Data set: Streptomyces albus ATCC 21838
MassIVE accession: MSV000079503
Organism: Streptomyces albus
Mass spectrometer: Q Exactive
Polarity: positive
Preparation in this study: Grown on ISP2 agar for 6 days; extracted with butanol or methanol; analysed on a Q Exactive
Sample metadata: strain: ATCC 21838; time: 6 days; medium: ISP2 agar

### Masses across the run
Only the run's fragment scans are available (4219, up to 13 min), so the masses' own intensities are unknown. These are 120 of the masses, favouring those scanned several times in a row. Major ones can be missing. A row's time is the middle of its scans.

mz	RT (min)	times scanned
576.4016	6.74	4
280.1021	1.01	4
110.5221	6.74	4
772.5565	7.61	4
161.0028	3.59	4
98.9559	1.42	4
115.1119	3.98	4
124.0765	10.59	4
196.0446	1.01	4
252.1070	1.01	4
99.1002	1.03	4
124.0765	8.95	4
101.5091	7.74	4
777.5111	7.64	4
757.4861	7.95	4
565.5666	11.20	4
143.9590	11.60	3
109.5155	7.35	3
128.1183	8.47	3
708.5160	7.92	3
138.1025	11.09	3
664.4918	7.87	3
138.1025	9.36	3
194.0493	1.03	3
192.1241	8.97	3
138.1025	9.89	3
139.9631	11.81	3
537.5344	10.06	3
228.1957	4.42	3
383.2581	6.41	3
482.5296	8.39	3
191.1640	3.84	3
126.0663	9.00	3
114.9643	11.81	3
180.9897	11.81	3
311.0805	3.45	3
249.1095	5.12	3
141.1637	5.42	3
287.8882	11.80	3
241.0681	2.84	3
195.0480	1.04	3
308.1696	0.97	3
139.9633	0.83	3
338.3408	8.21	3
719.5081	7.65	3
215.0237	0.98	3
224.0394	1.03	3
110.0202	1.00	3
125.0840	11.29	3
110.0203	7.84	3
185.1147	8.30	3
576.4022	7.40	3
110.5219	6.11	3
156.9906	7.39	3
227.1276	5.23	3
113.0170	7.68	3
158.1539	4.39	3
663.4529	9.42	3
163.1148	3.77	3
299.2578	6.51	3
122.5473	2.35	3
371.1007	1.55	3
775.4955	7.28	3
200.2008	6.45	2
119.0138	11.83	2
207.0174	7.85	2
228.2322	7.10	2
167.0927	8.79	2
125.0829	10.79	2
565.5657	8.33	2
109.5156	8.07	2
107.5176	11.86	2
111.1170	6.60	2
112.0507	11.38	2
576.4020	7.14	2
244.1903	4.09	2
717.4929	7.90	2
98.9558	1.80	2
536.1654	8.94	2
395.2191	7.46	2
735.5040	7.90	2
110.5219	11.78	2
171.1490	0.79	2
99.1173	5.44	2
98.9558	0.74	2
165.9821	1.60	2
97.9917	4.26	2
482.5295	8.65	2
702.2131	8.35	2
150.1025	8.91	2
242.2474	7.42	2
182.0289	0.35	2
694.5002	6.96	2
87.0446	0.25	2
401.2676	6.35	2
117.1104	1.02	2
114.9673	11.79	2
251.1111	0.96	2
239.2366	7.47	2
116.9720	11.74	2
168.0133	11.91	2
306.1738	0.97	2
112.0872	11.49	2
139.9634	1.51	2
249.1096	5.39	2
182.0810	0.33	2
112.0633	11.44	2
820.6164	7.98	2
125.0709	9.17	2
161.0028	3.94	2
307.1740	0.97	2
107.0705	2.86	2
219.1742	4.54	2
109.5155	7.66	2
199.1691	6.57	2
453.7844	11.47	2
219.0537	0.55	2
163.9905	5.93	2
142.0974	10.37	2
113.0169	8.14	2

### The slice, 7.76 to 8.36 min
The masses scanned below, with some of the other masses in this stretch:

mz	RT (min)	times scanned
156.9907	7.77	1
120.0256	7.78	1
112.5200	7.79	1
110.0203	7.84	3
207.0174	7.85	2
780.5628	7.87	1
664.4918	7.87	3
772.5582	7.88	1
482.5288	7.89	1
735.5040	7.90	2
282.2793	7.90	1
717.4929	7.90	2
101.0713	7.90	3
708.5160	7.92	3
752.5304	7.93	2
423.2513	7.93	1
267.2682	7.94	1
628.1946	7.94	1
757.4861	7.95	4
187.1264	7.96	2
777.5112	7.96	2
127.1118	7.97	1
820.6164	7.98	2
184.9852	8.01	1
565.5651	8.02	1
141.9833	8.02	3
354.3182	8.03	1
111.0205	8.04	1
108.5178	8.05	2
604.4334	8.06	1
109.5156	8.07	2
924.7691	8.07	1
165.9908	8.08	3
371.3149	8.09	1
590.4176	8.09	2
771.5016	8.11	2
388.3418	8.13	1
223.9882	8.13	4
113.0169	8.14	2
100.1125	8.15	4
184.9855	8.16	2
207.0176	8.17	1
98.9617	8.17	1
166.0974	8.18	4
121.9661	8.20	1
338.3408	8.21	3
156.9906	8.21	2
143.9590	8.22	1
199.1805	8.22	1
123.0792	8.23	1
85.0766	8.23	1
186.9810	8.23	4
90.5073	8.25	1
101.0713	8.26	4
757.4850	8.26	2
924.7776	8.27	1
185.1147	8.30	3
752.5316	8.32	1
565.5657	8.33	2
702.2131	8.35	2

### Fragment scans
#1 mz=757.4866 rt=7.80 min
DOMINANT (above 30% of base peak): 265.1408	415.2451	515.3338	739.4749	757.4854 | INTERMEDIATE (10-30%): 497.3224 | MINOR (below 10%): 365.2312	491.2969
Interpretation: Ion C42H70NaO10+, likely [M+Na]+ of C42H70O10; structure open. Estimated probability 0.98. Class: Prenol lipids.
Structure candidates for C42H70O10 [M+Na]+, most likely first:
17-Epi-deoxy(O-8)-salinomycin, CCC(C(=O)O)C1CCC(C)C(C(C)C(O)C(C)C(=O)C(CC)C2OC3(C=CCC4(CCC(C)(C5CCC(O)(CC)C(C)O5)O4)O3)C(C)CC2C)O1, p=0.48
CCC1CCC(C2(C)CCC3(O2)OC2(CCC3=O)OC(C(CC)C(=O)C(C)C(O)C(C)C3OC(C(CC)C(=O)O)CCC3C)C(C)CC2C)OC1C, p=0.22
CCC(CC(C)C(O)C(C)C1OC(C(CC)C(=O)O)CCC1C)C1OC2(C=CC(=O)C3(CCC(C)(C4CCC(O)(CC)C(C)O4)O3)O2)C(C)CC1C, p=0.05
other, p=0.25
Peaks:
757.4854 C42H70NaO10+ precursor
739.4749 C42H68NaO9+ (H2O lost)
515.3338 C29H48NaO6+
497.3224 C29H46NaO5+
491.2969 C26H44NaO7+
415.2451 C23H36NaO5+
265.1408 C13H22NaO4+

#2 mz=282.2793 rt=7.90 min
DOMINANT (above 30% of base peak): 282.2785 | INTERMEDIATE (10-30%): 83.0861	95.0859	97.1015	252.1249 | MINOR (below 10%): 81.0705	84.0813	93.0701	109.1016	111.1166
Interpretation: The ion is C18H36NO+. Estimated probability 0.97.
Structure candidates for C18H35NO [M+H]+, most likely first:
1-nitrosooctadec-9-ene, CCCCCCCCC=CCCCCCCCCN=O, p=0.14
other, p=0.86
Peaks:
282.2785 C18H36NO+ precursor
111.1166 C8H15+ (C10H21NO lost)
109.1016 C8H13+ (C10H23NO lost)
97.1015 C7H13+ (C11H23NO lost)
95.0859 C7H11+ (C11H25NO lost)
93.0701 C7H9+
84.0813 C5H10N+ (C13H26O lost)
83.0861 C6H11+ (C12H25NO lost)
81.0705 C6H9+

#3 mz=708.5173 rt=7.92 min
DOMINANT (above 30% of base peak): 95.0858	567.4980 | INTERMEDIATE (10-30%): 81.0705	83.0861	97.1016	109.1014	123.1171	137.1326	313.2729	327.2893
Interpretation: The ion is C37H75NO9P+. Estimated probability 0.96. Class: Glycerophospholipids.
Peaks:
567.4980 C35H67O5+ (C2H8NO4P lost)
327.2893 C20H39O3+
313.2729 C19H37O3+
137.1326 C10H17+
123.1171 C9H15+
109.1014 C8H13+
97.1016 C7H13+
95.0858 C7H11+
83.0861 C6H11+
81.0705 C6H9+

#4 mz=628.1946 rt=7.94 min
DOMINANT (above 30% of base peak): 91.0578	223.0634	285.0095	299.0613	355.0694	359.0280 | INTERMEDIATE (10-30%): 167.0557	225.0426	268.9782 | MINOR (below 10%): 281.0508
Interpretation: Reads as siloxane background ion. Estimated probability 0.95.

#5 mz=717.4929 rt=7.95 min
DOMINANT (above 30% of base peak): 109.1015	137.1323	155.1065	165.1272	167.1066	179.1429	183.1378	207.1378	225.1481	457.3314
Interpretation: [M+H-H2O]+ of C42H70O10; a weak lead is 17-Epi-deoxy(O-8)-salinomycin, CCC(C(=O)O)C1CCC(C)C(C(C)C(O)C(C)C(=O)C(CC)C2OC3(C=CCC4(CCC(C)(C5CCC(O)(CC)C(C)O5)O4)O3)C(C)CC2C)O1 or something close to it. Estimated probability 0.51. Class: Prenol lipids.
Structure candidates, most likely first:
17-Epi-deoxy(O-8)-salinomycin, CCC(C(=O)O)C1CCC(C)C(C(C)C(O)C(C)C(=O)C(CC)C2OC3(C=CCC4(CCC(C)(C5CCC(O)(CC)C(C)O5)O4)O3)C(C)CC2C)O1 as [M+H-H2O]+, p=0.35
CCC(C(=O)O)C1CCC(C)C(C(C)C(O)C(C)C(=O)C(CC)C2OC3(CCC(O)C4(CCC(C)(C5CCC(O)(CC)C(C)O5)O4)O3)C(C)CC2C)O1 as [M+H-2H2O]+, p=0.12
CCC(CC(C)C(O)C(C)C1OC(C(CC)C(=O)O)CCC1C)C1OC2(C=CC(=O)C3(CCC(C)(C4CCC(O)(CC)C(C)O4)O3)O2)C(C)CC1C as [M+H-H2O]+, p=0.05
CCC1CCC(C2(C)CCC3(O2)OC2(CCC3=O)OC(C(CC)C(=O)C(C)C(O)C(C)C3OC(C(CC)C(=O)O)CCC3C)C(C)CC2C)OC1C as [M+H-H2O]+, p=0.04
other, p=0.44
Peaks:
457.3314 C29H45O4+
225.1481 C13H21O3+
207.1378 C13H19O2+
183.1378 C11H19O2+
179.1429 C12H19O+
167.1066 C10H15O2+
165.1272 C11H17O+
155.1065 C9H15O2+
137.1323 C10H17+
109.1015 C8H13+

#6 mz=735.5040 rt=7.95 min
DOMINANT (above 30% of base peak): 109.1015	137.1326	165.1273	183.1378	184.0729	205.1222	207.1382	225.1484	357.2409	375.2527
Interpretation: Appears at about the same time as scan 5, and the two masses fit one molecule, C42H70O10, as [M+H-H2O]+ there and [M+H]+ here. Going by this scan only: Formula candidates: C42H71O10+, score 0.80; C43H67N4O6+, score 0.09. If right, neutral C42H70O10, [M+H]+. Assuming C42H71O10+: fragment formulas: 375.2527 C23H35O4+, 225.1484 C13H21O3+, 207.1382 C13H19O2+, 205.1222 C13H17O2+, 183.1378 C11H19O2+, 165.1273 C11H17O+, 137.1326 C10H17+, 109.1015 C8H13+.

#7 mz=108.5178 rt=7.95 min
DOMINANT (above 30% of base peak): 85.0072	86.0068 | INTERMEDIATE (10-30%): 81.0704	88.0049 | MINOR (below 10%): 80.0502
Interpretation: No annotation.

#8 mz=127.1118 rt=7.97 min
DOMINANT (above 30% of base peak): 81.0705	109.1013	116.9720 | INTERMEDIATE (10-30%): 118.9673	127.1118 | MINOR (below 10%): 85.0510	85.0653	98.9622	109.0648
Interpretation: Ion C8H15O+, likely [M+H]+ of C8H14O; structure open. Estimated probability 0.98. Class: Organooxygen compounds.
Structure candidates for C8H14O [M+H]+, most likely first:
sulcatone, CC(=O)CCC=C(C)C, p=0.35
oct-4-en-2-one, CCCC=CCC(C)=O, p=0.15
5-Methyl-5-hepten-2-one, CC=C(C)CCC(C)=O, p=0.06
5-Octenal, CCC=CCCCC=O, p=0.04
other, p=0.40
Peaks:
127.1118 C8H15O+ precursor
109.1013 C8H13+ (H2O lost)
85.0653 C5H9O+ (C3H6 lost)
81.0705 C6H9+ (C2H6O lost)

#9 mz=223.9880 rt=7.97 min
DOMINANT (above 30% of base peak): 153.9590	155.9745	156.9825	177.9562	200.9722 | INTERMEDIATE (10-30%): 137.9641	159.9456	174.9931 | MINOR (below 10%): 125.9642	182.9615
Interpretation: Reads as inorganic or metal-containing ion. Estimated probability 0.80.

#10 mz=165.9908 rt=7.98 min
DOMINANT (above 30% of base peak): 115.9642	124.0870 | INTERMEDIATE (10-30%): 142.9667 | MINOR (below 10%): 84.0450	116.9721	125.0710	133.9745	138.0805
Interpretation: No confident match or formula.

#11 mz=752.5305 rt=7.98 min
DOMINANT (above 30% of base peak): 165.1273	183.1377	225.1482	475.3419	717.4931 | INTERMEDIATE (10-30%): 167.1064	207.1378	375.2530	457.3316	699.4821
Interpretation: Appears at about the same time as scan 5, and together they fit one molecule, C42H70O10, as [M+H-H2O]+ there and [M+NH4]+ here. [M+NH4]+ of C42H70O10; a weak lead is 17-Epi-deoxy(O-8)-salinomycin, CCC(C(=O)O)C1CCC(C)C(C(C)C(O)C(C)C(=O)C(CC)C2OC3(C=CCC4(CCC(C)(C5CCC(O)(CC)C(C)O5)O4)O3)C(C)CC2C)O1 or something close to it. Estimated probability 0.52. Class: Prenol lipids.
Structure candidates for C42H70O10 [M+NH4]+, most likely first:
17-Epi-deoxy(O-8)-salinomycin, CCC(C(=O)O)C1CCC(C)C(C(C)C(O)C(C)C(=O)C(CC)C2OC3(C=CCC4(CCC(C)(C5CCC(O)(CC)C(C)O5)O4)O3)C(C)CC2C)O1, p=0.41
CCC1CCC(C2(C)CCC3(O2)OC2(CCC3=O)OC(C(CC)C(=O)C(C)C(O)C(C)C3OC(C(CC)C(=O)O)CCC3C)C(C)CC2C)OC1C, p=0.10
CCC(C=O)C1CCC(C)C(C(C)C(O)C(C)C(=O)C(CC)C2OC3(C=CC(O)C4(CCC(C)(C5CCC(O)(CC)C(C)O5)O4)O3)C(C)CC2C)O1, p=0.05
CCC(CC(C)C(O)C(C)C1OC(C(CC)C(=O)O)CCC1C)C1OC2(C=CC(=O)C3(CCC(C)(C4CCC(O)(CC)C(C)O4)O3)O2)C(C)CC1C, p=0.04
other, p=0.40
Peaks:
717.4931 C42H69O9+ (H2O + NH3 lost)
699.4821 C42H67O8+ (2 H2O + NH3 lost)
475.3419 C29H47O5+
457.3316 C29H45O4+
375.2530 C23H35O4+
225.1482 C13H21O3+
207.1378 C13H19O2+
183.1377 C11H19O2+
167.1064 C10H15O2+
165.1273 C11H17O+

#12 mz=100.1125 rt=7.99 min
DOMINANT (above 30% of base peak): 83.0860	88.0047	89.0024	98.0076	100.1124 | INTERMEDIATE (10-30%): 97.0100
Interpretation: Best ion formula, uncertain: C6H14N+.

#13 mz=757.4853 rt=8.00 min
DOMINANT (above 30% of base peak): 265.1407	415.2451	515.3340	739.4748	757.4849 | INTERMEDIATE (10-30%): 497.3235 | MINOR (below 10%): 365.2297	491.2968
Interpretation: Ion C42H70NaO10+, likely [M+Na]+ of C42H70O10; structure open. Estimated probability 0.98. Class: Prenol lipids.
Structure candidates for C42H70O10 [M+Na]+, most likely first:
17-Epi-deoxy(O-8)-salinomycin, CCC(C(=O)O)C1CCC(C)C(C(C)C(O)C(C)C(=O)C(CC)C2OC3(C=CCC4(CCC(C)(C5CCC(O)(CC)C(C)O5)O4)O3)C(C)CC2C)O1, p=0.48
CCC1CCC(C2(C)CCC3(O2)OC2(CCC3=O)OC(C(CC)C(=O)C(C)C(O)C(C)C3OC(C(CC)C(=O)O)CCC3C)C(C)CC2C)OC1C, p=0.22
CCC(CC(C)C(O)C(C)C1OC(C(CC)C(=O)O)CCC1C)C1OC2(C=CC(=O)C3(CCC(C)(C4CCC(O)(CC)C(C)O4)O3)O2)C(C)CC1C, p=0.05
other, p=0.25
Peaks:
757.4849 C42H70NaO10+ precursor
739.4748 C42H68NaO9+ (H2O lost)
515.3340 C29H48NaO6+
497.3235 C29H46NaO5+
491.2968 C26H44NaO7+
415.2451 C23H36NaO5+
365.2297 C19H34NaO5+
265.1407 C13H22NaO4+

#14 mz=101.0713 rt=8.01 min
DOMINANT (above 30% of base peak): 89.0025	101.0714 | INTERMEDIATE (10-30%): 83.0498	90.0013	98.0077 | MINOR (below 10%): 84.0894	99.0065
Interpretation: Best ion formula, uncertain: C4H9N2O+. This spectrum alone may not be enough to confirm it. Some main peaks are unassigned, so the spectrum may be mixed.

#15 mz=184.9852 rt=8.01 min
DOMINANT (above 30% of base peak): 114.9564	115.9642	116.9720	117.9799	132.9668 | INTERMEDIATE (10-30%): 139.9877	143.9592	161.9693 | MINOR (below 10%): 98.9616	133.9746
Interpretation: Reads as inorganic or metal-containing ion. Estimated probability 0.80.

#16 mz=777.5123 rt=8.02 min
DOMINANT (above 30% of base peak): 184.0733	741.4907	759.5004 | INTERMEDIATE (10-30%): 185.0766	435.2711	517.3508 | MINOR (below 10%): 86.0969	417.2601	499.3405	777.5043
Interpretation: Neutral losses: 2 H2O to 741.4907. By mass alone: 86.0969 C5H12N+.

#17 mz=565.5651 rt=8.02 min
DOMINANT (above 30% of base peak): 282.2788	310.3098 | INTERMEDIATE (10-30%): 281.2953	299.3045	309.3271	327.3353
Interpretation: [M+H]+ of C36H72N2O2; a weak lead is N-[2-(hexadecanoylamino)ethyl]octadecanamide, CCCCCCCCCCCCCCCCCC(=O)NCCNC(=O)CCCCCCCCCCCCCCC or something close to it. Estimated probability 0.52. Class: Fatty Acyls.
Structure candidates for C36H72N2O2 [M+H]+, most likely first:
N-[2-(hexadecanoylamino)ethyl]octadecanamide, CCCCCCCCCCCCCCCCCC(=O)NCCNC(=O)CCCCCCCCCCCCCCC, p=0.43
other, p=0.57
Peaks:
310.3098 C20H40NO+
309.3271 C20H41N2+
282.2788 C18H36NO+
281.2953 C18H37N2+

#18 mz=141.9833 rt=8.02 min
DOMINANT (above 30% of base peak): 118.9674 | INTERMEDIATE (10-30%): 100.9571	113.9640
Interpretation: Reads as inorganic or metal-containing ion. Estimated probability 0.80.

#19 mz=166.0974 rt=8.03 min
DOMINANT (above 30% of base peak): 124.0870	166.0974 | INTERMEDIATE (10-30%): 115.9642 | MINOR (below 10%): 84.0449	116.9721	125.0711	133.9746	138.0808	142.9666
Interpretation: Ion C8H12N3O+, likely [M+H]+ of C8H11N3O; structure open. Estimated probability 0.95. Class: Organonitrogen compounds.
Structure candidates for C8H11N3O [M+H]+, most likely first:
N-(4,6-dimethylpyrimidin-2-yl)acetamide, CC(=O)Nc1nc(C)cc(C)n1, p=0.05
N-(2,5-dimethylpyrimidin-4-yl)acetamide, CC(=O)Nc1nc(C)ncc1C (in silico), p=0.05
other, p=0.90
Peaks:
166.0974 C8H12N3O+ precursor
125.0711 C6H9N2O+ (C2H3N lost)
124.0870 C6H10N3+ (C2H2O lost)
84.0449 C4H6NO+ (C4H6N2 lost)

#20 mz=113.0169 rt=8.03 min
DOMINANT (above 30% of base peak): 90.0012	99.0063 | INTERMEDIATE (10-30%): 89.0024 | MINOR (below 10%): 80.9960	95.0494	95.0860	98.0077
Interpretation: Unassigned.

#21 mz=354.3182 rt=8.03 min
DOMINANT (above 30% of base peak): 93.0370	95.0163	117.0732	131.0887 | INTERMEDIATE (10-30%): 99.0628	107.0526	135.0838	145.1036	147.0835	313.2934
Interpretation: Unassigned.

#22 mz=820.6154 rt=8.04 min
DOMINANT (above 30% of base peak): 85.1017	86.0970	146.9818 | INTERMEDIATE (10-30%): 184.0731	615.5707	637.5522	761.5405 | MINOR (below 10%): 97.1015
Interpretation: By mass alone: 86.0970 C5H12N+, 85.1017 C6H13+.

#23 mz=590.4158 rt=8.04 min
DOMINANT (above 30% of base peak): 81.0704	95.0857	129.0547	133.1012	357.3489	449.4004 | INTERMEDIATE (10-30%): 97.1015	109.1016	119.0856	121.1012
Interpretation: Best ion formula, uncertain: C31H61NO7P+. Estimated probability 0.90. Class: Glycerophospholipids.
Peaks:
449.4004 C29H53O3+ (C2H8NO4P lost)
133.1012 C10H13+
129.0547 C6H9O3+
121.1012 C9H13+
119.0856 C9H11+
109.1016 C8H13+
97.1015 C7H13+
95.0857 C7H11+
81.0704 C6H9+

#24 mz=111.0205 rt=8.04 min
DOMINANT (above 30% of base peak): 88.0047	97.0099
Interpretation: Best ion formula, uncertain: C2H8O3P+. A better scan would help confirm this. Some main peaks are unassigned, so the spectrum may be mixed.

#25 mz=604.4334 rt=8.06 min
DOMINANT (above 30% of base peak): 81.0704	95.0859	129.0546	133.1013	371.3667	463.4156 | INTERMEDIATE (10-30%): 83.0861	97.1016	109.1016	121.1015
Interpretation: Best ion formula, uncertain: C32H63NO7P+. Estimated probability 0.78. Class: Glycerophospholipids.
Peaks:
463.4156 C30H55O3+ (C2H8NO4P lost)
371.3667 C27H47+
133.1013 C10H13+
129.0546 C6H9O3+
121.1015 C9H13+
109.1016 C8H13+
97.1016 C7H13+
95.0859 C7H11+
83.0861 C6H11+
81.0704 C6H9+

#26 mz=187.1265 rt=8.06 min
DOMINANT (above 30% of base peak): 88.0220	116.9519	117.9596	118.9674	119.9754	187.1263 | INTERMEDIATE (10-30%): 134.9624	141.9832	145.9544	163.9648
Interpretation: Best ion formula, uncertain: C9H19N2S+. Some main peaks are unassigned, so the spectrum may be mixed.

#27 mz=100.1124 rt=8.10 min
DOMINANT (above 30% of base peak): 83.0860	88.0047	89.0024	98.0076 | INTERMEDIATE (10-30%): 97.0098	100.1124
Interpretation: Best ion formula, uncertain: C6H14N+. Some main peaks are unassigned, so the spectrum may be mixed.

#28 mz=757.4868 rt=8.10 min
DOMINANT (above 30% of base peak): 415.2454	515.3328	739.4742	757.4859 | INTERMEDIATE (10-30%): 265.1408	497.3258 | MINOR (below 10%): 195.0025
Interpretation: Ion C42H70NaO10+, likely [M+Na]+ of C42H70O10; structure open. Estimated probability 0.98. Class: Prenol lipids.
Structure candidates for C42H70O10 [M+Na]+, most likely first:
17-Epi-deoxy(O-8)-salinomycin, CCC(C(=O)O)C1CCC(C)C(C(C)C(O)C(C)C(=O)C(CC)C2OC3(C=CCC4(CCC(C)(C5CCC(O)(CC)C(C)O5)O4)O3)C(C)CC2C)O1, p=0.48
CCC1CCC(C2(C)CCC3(O2)OC2(CCC3=O)OC(C(CC)C(=O)C(C)C(O)C(C)C3OC(C(CC)C(=O)O)CCC3C)C(C)CC2C)OC1C, p=0.22
CCC(CC(C)C(O)C(C)C1OC(C(CC)C(=O)O)CCC1C)C1OC2(C=CC(=O)C3(CCC(C)(C4CCC(O)(CC)C(C)O4)O3)O2)C(C)CC1C, p=0.05
other, p=0.25
Peaks:
757.4859 C42H70NaO10+ precursor
739.4742 C42H68NaO9+ (H2O lost)
515.3328 C29H48NaO6+
415.2454 C23H36NaO5+
265.1408 C13H22NaO4+

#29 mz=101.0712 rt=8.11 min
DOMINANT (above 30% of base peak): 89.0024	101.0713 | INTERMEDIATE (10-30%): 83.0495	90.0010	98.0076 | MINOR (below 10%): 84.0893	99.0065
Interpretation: Best ion formula, uncertain: C4H9N2O+. This spectrum alone may not be enough to confirm it. Some main peaks are unassigned, so the spectrum may be mixed.

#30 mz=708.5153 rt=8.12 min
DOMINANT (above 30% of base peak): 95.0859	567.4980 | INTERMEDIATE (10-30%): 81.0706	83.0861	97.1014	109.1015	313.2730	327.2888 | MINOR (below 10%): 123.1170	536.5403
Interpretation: The ion is C37H75NO9P+. Estimated probability 0.96. Class: Glycerophospholipids.
Peaks:
567.4980 C35H67O5+ (C2H8NO4P lost)
536.5403 C35H70NO2+ (C2H5O7P lost)
327.2888 C20H39O3+
313.2730 C19H37O3+
123.1170 C9H15+
109.1015 C8H13+
97.1014 C7H13+
95.0859 C7H11+
83.0861 C6H11+
81.0706 C6H9+

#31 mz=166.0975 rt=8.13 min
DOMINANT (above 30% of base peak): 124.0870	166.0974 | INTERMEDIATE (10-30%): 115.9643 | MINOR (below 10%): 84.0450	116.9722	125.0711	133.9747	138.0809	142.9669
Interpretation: Ion C8H12N3O+, likely [M+H]+ of C8H11N3O; structure open. Estimated probability 0.95. Class: Organonitrogen compounds.
Structure candidates for C8H11N3O [M+H]+, most likely first:
N-(4,6-dimethylpyrimidin-2-yl)acetamide, CC(=O)Nc1nc(C)cc(C)n1, p=0.05
N-(2,5-dimethylpyrimidin-4-yl)acetamide, CC(=O)Nc1nc(C)ncc1C (in silico), p=0.05
other, p=0.90
Peaks:
166.0974 C8H12N3O+ precursor
125.0711 C6H9N2O+ (C2H3N lost)
124.0870 C6H10N3+ (C2H2O lost)
84.0450 C4H6NO+ (C4H6N2 lost)

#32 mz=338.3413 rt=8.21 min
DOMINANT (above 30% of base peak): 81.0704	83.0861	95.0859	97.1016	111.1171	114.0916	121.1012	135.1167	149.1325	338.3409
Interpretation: Ion C22H44NO+, likely [M+H]+ of C22H43NO; structure open. Estimated probability 0.98. Class: Fatty Acyls.
Peaks:
338.3409 C22H44NO+ precursor
149.1325 C11H17+
135.1167 C10H15+
121.1012 C9H13+
114.0916 C6H12NO+
111.1171 C8H15+
97.1016 C7H13+
95.0859 C7H11+
83.0861 C6H11+
81.0704 C6H9+

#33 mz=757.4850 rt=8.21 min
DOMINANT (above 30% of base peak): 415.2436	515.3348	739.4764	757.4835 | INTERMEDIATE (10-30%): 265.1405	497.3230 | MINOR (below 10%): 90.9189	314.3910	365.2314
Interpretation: Ion C42H70NaO10+, likely [M+Na]+ of C42H70O10; structure open. Estimated probability 0.98. Class: Prenol lipids.
Structure candidates for C42H70O10 [M+Na]+, most likely first:
17-Epi-deoxy(O-8)-salinomycin, CCC(C(=O)O)C1CCC(C)C(C(C)C(O)C(C)C(=O)C(CC)C2OC3(C=CCC4(CCC(C)(C5CCC(O)(CC)C(C)O5)O4)O3)C(C)CC2C)O1, p=0.48
CCC1CCC(C2(C)CCC3(O2)OC2(CCC3=O)OC(C(CC)C(=O)C(C)C(O)C(C)C3OC(C(CC)C(=O)O)CCC3C)C(C)CC2C)OC1C, p=0.22
CCC(CC(C)C(O)C(C)C1OC(C(CC)C(=O)O)CCC1C)C1OC2(C=CC(=O)C3(CCC(C)(C4CCC(O)(CC)C(C)O4)O3)O2)C(C)CC1C, p=0.05
other, p=0.25
Peaks:
757.4835 C42H70NaO10+ precursor
739.4764 C42H68NaO9+ (H2O lost)
515.3348 C29H48NaO6+
497.3230 C29H46NaO5+
415.2436 C32H31+
265.1405 C13H22NaO4+

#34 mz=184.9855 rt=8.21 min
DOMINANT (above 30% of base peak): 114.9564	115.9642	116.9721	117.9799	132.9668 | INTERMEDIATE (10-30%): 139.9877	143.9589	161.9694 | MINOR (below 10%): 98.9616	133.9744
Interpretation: Reads as inorganic or metal-containing ion. Estimated probability 0.80.

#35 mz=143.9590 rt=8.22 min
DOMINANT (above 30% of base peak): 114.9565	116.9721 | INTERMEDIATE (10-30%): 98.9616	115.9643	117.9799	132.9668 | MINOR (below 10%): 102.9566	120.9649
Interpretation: Reads as inorganic or metal-containing ion. Estimated probability 0.80.

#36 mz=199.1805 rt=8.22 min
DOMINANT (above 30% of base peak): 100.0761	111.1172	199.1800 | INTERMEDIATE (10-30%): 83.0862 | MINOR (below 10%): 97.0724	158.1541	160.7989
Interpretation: Best ion formula, uncertain: C11H23N2O+. This ion alone may not settle the call. Estimated probability 0.68.
Peaks:
199.1800 C11H23N2O+ precursor
158.1541 C9H20NO+ (C2H3N lost)
111.1172 C8H15+ (C3H8N2O lost)
100.0761 C5H10NO+ (C6H13N lost)
83.0862 C6H11+ (C5H12N2O lost)

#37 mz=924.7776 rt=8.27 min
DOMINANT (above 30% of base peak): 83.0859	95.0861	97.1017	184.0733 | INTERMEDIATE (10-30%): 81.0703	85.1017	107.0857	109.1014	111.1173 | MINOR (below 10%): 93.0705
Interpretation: By mass alone: 111.1173 C8H15+, 109.1014 C8H13+, 107.0857 C8H11+, 97.1017 C7H13+, 95.0861 C7H11+, 93.0705 C7H9+, 85.1017 C6H13+, 83.0859 C6H11+, 81.0703 C6H9+.

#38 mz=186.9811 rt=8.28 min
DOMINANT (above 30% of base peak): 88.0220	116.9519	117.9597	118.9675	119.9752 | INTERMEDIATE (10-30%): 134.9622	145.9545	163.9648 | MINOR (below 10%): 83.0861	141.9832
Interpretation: Reads as inorganic or metal-containing ion. Estimated probability 0.80.

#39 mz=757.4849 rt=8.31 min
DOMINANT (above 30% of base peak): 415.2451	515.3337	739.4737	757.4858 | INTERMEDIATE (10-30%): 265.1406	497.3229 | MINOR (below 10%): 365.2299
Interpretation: Ion C42H70NaO10+, likely [M+Na]+ of C42H70O10; structure open. Estimated probability 0.98. Class: Prenol lipids.
Structure candidates for C42H70O10 [M+Na]+, most likely first:
17-Epi-deoxy(O-8)-salinomycin, CCC(C(=O)O)C1CCC(C)C(C(C)C(O)C(C)C(=O)C(CC)C2OC3(C=CCC4(CCC(C)(C5CCC(O)(CC)C(C)O5)O4)O3)C(C)CC2C)O1, p=0.48
CCC1CCC(C2(C)CCC3(O2)OC2(CCC3=O)OC(C(CC)C(=O)C(C)C(O)C(C)C3OC(C(CC)C(=O)O)CCC3C)C(C)CC2C)OC1C, p=0.22
CCC(CC(C)C(O)C(C)C1OC(C(CC)C(=O)O)CCC1C)C1OC2(C=CC(=O)C3(CCC(C)(C4CCC(O)(CC)C(C)O4)O3)O2)C(C)CC1C, p=0.05
other, p=0.25
Peaks:
757.4858 C42H70NaO10+ precursor
739.4737 C42H68NaO9+ (H2O lost)
515.3337 C29H48NaO6+
497.3229 C29H46NaO5+
415.2451 C23H36NaO5+
365.2299 C19H34NaO5+
265.1406 C13H22NaO4+

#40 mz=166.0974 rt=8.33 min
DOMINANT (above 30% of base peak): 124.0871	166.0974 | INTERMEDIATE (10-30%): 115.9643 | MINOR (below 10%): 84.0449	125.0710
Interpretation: Ion C8H12N3O+, likely [M+H]+ of C8H11N3O; structure open. Estimated probability 0.97. Class: Organonitrogen compounds.
Structure candidates for C8H11N3O [M+H]+, most likely first:
N-(4,6-dimethylpyrimidin-2-yl)acetamide, CC(=O)Nc1nc(C)cc(C)n1, p=0.05
N-(2,5-dimethylpyrimidin-4-yl)acetamide, CC(=O)Nc1nc(C)ncc1C (in silico), p=0.05
other, p=0.90
Peaks:
166.0974 C8H12N3O+ precursor
125.0710 C6H9N2O+ (C2H3N lost)
124.0871 C6H10N3+ (C2H2O lost)
84.0449 C4H6NO+ (C4H6N2 lost)

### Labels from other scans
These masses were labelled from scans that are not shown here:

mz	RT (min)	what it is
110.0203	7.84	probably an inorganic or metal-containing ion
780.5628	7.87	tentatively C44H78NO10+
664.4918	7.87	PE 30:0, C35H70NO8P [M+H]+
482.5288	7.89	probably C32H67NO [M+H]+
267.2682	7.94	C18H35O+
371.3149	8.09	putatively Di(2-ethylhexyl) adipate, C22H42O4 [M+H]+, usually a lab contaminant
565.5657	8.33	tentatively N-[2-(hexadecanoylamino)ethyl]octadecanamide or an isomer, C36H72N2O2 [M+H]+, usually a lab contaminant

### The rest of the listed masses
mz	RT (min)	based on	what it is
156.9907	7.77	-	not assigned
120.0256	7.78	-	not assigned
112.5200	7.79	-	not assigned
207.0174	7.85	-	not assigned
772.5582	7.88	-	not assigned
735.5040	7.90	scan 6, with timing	probably [M+H]+ of the molecule that gives 752.5304 (tentatively 17-Epi-deoxy(O-8)-salinomycin or an isomer)
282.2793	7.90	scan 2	C18H36NO+
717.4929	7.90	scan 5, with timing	probably [M+H-H2O]+ of the molecule that gives 752.5304 (tentatively 17-Epi-deoxy(O-8)-salinomycin or an isomer)
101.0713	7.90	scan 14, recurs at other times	tentatively C4H9N2O+ (the spectrum may be mixed) (perhaps background, or a peak's tail)
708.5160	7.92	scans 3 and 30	C37H75NO9P+
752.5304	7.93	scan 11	tentatively 17-Epi-deoxy(O-8)-salinomycin or an isomer, C42H70O10 [M+NH4]+
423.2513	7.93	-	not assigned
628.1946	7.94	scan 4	probably a siloxane background ion
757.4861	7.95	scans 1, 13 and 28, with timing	probably [M+Na]+ of the molecule that gives 752.5304 (tentatively 17-Epi-deoxy(O-8)-salinomycin or an isomer)
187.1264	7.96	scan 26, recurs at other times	tentatively C9H19N2S+ (the spectrum may be mixed) (perhaps background, or a peak's tail)
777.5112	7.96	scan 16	not assigned
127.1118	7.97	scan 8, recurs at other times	probably C8H14O [M+H]+ (perhaps background, or a peak's tail)
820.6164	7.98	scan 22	not assigned
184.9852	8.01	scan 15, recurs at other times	probably an inorganic or metal-containing ion (perhaps background, or a peak's tail)
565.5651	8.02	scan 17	tentatively N-[2-(hexadecanoylamino)ethyl]octadecanamide or an isomer, C36H72N2O2 [M+H]+, usually a lab contaminant
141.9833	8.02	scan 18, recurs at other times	probably an inorganic or metal-containing ion (perhaps background, or a peak's tail)
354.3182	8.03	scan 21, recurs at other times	not assigned (perhaps background, or a peak's tail)
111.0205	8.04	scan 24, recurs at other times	tentatively C2H8O3P+ (the spectrum may be mixed) (perhaps background, or a peak's tail)
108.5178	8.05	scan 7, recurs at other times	not assigned (perhaps background, or a peak's tail)
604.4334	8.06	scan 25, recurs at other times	tentatively C32H63NO7P+ (perhaps background, or a peak's tail)
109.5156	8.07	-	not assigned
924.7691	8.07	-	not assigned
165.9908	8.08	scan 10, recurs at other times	not assigned (perhaps background, or a peak's tail)
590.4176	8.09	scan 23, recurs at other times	tentatively C31H61NO7P+ (perhaps background, or a peak's tail)
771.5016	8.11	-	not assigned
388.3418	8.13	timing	probably [M+NH4]+ of the molecule that gives 371.3149 (putatively Di(2-ethylhexyl) adipate), usually a lab contaminant
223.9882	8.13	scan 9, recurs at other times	probably an inorganic or metal-containing ion (perhaps background, or a peak's tail)
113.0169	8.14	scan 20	not assigned
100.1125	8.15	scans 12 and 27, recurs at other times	tentatively C6H14N+ (perhaps background, or a peak's tail)
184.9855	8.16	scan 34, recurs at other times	probably an inorganic or metal-containing ion (perhaps background, or a peak's tail)
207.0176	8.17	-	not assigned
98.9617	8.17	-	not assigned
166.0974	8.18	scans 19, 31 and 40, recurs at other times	probably C8H11N3O [M+H]+ (perhaps background, or a peak's tail)
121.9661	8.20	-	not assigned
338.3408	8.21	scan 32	probably C22H43NO [M+H]+
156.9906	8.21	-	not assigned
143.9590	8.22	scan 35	probably an inorganic or metal-containing ion
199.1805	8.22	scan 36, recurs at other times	tentatively C11H23N2O+ (perhaps background, or a peak's tail)
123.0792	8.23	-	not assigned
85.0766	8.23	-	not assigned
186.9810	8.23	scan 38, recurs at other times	probably an inorganic or metal-containing ion (perhaps background, or a peak's tail)
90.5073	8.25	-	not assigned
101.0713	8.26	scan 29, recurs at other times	tentatively C4H9N2O+ (the spectrum may be mixed) (perhaps background, or a peak's tail)
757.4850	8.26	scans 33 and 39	probably C42H70O10 [M+Na]+
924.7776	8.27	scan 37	not assigned
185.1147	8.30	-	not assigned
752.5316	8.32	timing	probably [M+NH4]+ of the molecule that gives 757.4850 (C42H70O10)
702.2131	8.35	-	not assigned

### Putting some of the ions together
- At 7.93 min, 4 masses probably come from one molecule, tentatively 17-Epi-deoxy(O-8)-salinomycin or an isomer (C42H70O10): 752.5304 [M+NH4]+, 735.5040 [M+H]+, 757.4861 [M+Na]+ and 717.4929 [M+H-H2O]+.
- At 8.09 min, 2 masses probably come from one molecule, putatively Di(2-ethylhexyl) adipate (C22H42O4), usually a lab contaminant: 371.3149 [M+H]+ and 388.3418 [M+NH4]+.
- At 8.26 min, 2 masses probably come from one molecule, C42H70O10: 757.4850 [M+Na]+ and 752.5316 [M+NH4]+.